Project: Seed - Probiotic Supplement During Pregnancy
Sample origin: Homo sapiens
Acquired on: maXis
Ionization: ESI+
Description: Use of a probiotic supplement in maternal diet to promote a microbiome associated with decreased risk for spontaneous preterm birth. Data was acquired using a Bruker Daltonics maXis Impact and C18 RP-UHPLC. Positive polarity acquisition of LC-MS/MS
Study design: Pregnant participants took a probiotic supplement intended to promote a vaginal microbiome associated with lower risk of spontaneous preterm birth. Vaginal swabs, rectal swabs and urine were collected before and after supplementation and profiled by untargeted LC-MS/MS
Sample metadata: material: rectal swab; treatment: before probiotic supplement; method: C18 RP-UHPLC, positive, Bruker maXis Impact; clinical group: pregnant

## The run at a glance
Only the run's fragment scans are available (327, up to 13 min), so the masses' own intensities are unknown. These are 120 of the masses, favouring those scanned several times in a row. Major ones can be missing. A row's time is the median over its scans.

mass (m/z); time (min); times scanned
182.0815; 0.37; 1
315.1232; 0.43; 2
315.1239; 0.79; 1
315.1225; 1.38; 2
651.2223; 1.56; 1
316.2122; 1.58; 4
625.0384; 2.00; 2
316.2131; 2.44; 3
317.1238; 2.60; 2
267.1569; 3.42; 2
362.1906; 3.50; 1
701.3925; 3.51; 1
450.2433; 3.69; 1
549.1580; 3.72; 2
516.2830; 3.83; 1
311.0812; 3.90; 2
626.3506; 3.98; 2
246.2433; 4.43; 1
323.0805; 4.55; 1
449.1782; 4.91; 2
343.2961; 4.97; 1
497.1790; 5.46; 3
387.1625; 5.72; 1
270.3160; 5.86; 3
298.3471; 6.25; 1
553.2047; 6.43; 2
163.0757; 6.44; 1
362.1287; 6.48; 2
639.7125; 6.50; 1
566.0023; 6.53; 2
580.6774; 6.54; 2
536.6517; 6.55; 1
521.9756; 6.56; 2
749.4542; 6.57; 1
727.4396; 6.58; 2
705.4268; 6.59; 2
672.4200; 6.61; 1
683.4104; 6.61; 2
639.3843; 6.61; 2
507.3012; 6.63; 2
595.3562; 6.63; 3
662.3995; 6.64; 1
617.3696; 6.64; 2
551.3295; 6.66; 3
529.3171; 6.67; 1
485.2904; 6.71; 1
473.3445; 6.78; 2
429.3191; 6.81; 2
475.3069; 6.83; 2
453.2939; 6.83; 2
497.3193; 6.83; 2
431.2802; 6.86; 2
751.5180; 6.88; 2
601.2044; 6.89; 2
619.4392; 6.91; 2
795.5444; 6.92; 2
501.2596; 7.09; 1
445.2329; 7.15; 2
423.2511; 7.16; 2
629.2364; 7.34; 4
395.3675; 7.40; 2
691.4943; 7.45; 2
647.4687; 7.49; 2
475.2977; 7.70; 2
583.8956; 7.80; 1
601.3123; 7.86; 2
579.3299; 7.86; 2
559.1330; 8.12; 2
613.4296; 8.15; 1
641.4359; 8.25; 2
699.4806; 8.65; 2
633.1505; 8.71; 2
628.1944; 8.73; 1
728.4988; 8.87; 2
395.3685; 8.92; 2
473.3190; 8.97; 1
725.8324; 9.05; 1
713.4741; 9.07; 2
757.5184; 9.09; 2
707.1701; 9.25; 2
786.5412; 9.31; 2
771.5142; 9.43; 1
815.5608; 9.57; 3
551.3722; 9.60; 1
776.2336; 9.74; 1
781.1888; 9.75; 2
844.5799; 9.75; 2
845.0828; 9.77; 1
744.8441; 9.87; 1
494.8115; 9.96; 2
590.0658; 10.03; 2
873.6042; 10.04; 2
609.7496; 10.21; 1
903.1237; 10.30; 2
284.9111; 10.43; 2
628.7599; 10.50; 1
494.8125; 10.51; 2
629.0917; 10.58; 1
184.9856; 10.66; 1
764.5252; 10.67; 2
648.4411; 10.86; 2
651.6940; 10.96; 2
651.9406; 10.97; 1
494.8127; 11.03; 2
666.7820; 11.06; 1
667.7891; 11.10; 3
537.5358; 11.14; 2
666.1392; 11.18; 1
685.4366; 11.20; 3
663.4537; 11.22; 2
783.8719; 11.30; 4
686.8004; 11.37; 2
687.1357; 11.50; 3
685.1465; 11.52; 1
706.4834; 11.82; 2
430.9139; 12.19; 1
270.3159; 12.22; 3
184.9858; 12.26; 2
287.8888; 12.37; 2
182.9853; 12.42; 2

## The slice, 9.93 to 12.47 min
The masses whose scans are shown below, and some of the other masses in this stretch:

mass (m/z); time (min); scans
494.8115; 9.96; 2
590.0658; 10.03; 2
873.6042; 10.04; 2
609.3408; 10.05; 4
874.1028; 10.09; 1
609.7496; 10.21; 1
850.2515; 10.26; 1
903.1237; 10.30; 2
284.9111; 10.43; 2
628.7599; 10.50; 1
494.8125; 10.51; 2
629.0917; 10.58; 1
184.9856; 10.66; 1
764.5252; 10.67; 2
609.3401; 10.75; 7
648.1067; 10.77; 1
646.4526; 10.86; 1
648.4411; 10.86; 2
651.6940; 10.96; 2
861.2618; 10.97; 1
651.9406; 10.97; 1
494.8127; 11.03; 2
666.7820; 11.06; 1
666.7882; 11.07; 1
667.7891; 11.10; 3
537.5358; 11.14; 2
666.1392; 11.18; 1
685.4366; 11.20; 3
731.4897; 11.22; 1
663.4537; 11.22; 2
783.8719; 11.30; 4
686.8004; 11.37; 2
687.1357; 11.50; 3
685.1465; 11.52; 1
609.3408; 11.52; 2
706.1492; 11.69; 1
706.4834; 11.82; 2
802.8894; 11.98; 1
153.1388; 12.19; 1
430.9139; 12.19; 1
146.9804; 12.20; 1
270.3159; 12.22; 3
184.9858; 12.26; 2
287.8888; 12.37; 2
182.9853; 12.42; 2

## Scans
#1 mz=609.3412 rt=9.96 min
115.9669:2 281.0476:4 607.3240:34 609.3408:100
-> Tentative composition C34H50NaO8+. A better scan would help confirm this.

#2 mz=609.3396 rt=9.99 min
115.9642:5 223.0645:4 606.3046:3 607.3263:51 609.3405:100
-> Tentative composition C34H50NaO8+. A better scan would help confirm this.

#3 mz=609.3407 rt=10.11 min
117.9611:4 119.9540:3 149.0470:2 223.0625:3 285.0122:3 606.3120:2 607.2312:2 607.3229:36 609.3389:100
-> Tentative composition C34H50NaO8+. A better scan would help confirm this.

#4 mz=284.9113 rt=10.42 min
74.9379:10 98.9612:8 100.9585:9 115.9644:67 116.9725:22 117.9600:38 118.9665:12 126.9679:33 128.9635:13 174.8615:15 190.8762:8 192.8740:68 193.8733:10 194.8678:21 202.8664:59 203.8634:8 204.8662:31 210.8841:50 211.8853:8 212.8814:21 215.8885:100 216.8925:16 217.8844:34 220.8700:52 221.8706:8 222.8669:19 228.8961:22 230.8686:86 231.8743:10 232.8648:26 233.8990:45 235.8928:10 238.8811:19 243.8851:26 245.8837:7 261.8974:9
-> Reads as inorganic or metal-containing ion.

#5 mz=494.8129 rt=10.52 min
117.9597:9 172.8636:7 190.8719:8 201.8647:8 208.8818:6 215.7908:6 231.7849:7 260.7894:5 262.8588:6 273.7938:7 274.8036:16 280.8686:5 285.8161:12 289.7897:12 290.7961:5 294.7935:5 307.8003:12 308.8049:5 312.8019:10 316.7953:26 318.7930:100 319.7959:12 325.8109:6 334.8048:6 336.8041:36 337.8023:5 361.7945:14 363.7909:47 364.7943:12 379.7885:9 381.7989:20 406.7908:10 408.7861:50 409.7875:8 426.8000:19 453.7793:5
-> Reads as inorganic or metal-containing ion.

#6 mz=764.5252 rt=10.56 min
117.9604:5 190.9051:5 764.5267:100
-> Tentative composition C43H75NO8P+. A better scan would help confirm this.

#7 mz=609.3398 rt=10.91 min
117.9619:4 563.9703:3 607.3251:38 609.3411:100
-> Reads as siloxane background ion. A better scan would help confirm this.

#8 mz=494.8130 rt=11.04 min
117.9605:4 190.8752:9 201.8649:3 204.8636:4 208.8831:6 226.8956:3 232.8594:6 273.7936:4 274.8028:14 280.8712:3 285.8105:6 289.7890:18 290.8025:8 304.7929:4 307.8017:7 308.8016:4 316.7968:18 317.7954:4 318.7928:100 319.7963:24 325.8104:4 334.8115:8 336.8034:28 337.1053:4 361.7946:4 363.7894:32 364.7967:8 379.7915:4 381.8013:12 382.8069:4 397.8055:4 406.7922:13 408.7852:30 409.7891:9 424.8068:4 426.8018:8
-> Reads as inorganic or metal-containing ion.

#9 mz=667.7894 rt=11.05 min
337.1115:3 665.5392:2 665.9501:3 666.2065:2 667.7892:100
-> Reads as inorganic or metal-containing ion. A better scan would help confirm this.

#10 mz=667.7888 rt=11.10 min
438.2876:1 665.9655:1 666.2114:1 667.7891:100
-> Reads as inorganic or metal-containing ion. A better scan would help confirm this.

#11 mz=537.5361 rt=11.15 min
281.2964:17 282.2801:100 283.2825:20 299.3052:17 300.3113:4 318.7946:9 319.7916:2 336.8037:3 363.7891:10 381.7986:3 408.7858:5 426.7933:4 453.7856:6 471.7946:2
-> Tentatively N-[2-(hexadecanoylamino)ethyl]hexadecanamide, CCCCCCCCCCCCCCCC(=O)NCCNC(=O)CCCCCCCCCCCCCCC or a related isomer (C34H68N2O2, [M+H]+). A better scan would help confirm this.

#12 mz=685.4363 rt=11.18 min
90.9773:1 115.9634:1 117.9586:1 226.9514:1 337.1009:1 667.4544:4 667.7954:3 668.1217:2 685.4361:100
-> Tentative composition C42H63NaO4P+. This ion alone may not settle the call.

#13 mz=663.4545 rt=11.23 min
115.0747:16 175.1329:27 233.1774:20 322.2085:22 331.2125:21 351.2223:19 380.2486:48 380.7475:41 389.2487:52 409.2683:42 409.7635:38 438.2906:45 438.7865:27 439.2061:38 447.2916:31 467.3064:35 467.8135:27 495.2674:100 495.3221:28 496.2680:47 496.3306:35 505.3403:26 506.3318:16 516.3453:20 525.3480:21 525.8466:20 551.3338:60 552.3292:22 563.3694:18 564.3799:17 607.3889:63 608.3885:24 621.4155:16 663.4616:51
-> Tentatively Tris(2,4-di-tert-butylphenyl)phosphate, CC(C)(C)c1ccc(OP(=O)(Oc2ccc(C(C)(C)C)cc2C(C)(C)C)Oc2ccc(C(C)(C)C)cc2C(C)(C)C)c(C(C)(C)C)c1 or a related isomer (C42H63O4P, [M+H]+). Class: Organic phosphoric acids and derivatives.
Structure candidates for C42H63O4P [M+H]+, most likely first: Tris(2,4-di-tert-butylphenyl)phosphate, CC(C)(C)c1ccc(OP(=O)(Oc2ccc(C(C)(C)C)cc2C(C)(C)C)Oc2ccc(C(C)(C)C)cc2C(C)(C)C)c(C(C)(C)C)c1 (43%) | tris(2,6-ditert-butylphenyl) phosphate, CC(C)(C)c1cccc(C(C)(C)C)c1OP(=O)(Oc1c(C(C)(C)C)cccc1C(C)(C)C)Oc1c(C(C)(C)C)cccc1C(C)(C)C (7%) | not listed (50%)

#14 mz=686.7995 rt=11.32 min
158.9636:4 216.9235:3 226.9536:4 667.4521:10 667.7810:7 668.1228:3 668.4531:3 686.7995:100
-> Reads as inorganic or metal-containing ion.

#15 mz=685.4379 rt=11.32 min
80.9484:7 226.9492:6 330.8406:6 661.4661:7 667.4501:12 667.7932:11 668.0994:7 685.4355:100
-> Appears at about the same time as scan 13, and together they fit one molecule, C42H63O4P, as [M+H]+ there and [M+Na]+ here. That would make the ion C42H63NaO4P+.

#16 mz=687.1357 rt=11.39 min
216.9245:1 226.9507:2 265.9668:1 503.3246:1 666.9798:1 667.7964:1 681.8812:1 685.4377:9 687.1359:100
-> Reads as inorganic or metal-containing ion. A better scan would help confirm this.

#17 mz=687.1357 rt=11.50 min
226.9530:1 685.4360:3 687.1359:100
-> Reads as inorganic or metal-containing ion. A better scan would help confirm this.

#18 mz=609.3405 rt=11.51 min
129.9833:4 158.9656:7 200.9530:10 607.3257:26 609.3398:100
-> Tentative composition C34H50NaO8+. A better scan would help confirm this.

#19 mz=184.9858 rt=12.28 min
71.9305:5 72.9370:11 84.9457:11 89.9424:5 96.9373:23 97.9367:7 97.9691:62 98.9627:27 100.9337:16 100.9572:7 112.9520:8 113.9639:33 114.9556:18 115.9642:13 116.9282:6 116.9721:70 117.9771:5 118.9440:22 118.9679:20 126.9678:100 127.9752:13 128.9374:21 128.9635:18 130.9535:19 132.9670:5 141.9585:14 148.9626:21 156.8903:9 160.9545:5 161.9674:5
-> Reads as inorganic or metal-containing ion. A better scan would help confirm this.

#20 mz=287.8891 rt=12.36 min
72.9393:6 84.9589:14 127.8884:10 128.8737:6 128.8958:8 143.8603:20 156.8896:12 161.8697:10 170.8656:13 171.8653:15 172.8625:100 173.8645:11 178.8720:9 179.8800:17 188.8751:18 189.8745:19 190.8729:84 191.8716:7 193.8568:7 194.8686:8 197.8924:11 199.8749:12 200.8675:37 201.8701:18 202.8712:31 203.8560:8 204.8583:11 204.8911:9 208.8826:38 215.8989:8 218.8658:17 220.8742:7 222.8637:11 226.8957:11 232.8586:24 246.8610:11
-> Reads as inorganic or metal-containing ion.

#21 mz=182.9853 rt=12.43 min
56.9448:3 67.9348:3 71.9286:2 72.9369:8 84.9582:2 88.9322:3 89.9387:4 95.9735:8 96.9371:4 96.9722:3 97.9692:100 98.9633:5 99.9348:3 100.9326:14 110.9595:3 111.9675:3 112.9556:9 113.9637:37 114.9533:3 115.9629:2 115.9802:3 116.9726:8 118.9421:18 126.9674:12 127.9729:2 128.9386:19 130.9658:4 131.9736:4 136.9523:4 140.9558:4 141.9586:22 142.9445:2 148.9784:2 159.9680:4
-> Reads as inorganic or metal-containing ion.

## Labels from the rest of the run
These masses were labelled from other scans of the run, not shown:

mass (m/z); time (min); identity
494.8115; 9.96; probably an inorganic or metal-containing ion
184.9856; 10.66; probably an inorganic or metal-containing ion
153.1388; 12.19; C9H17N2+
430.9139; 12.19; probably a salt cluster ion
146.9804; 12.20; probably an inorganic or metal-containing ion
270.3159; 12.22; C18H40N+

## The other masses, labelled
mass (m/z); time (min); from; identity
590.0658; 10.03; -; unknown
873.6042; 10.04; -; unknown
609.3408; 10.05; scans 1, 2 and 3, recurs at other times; tentatively C34H50NaO8+ (perhaps background, or a peak's tail)
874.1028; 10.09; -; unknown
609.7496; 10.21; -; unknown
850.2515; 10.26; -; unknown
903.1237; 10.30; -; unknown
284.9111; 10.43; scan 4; probably an inorganic or metal-containing ion
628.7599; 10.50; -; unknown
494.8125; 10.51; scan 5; probably an inorganic or metal-containing ion
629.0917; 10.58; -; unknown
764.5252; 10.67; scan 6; tentatively C43H75NO8P+
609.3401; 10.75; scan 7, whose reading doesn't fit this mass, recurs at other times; unknown (perhaps background, or a peak's tail)
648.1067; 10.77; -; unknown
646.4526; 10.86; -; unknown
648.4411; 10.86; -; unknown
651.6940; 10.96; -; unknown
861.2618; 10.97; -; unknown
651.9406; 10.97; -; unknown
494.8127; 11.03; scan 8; probably an inorganic or metal-containing ion
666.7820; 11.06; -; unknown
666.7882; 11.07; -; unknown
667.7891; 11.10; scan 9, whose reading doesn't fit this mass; unknown
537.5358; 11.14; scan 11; tentatively N-[2-(hexadecanoylamino)ethyl]hexadecanamide or an isomer, C34H68N2O2 [M+H]+, usually a lab contaminant
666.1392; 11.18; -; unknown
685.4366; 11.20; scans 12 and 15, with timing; probably [M+Na]+ of the molecule that gives 663.4537 (tentatively Tris(2,4-di-tert-butylphenyl)phosphate or an isomer), usually a lab contaminant
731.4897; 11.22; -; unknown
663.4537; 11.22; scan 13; tentatively Tris(2,4-di-tert-butylphenyl)phosphate or an isomer, C42H63O4P [M+H]+, usually a lab contaminant
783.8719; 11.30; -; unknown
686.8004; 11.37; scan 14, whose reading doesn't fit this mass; unknown
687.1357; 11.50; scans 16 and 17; probably an inorganic or metal-containing ion
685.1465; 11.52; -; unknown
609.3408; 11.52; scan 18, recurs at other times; tentatively C34H50NaO8+ (perhaps background, or a peak's tail)
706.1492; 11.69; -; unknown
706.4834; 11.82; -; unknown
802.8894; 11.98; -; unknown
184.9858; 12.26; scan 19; probably an inorganic or metal-containing ion
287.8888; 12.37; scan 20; probably an inorganic or metal-containing ion
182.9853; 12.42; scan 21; probably an inorganic or metal-containing ion

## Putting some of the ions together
- At 11.22 min, 2 masses probably come from one molecule, tentatively Tris(2,4-di-tert-butylphenyl)phosphate or an isomer (C42H63O4P), usually a lab contaminant: 663.4537 [M+H]+ and 685.4366 [M+Na]+.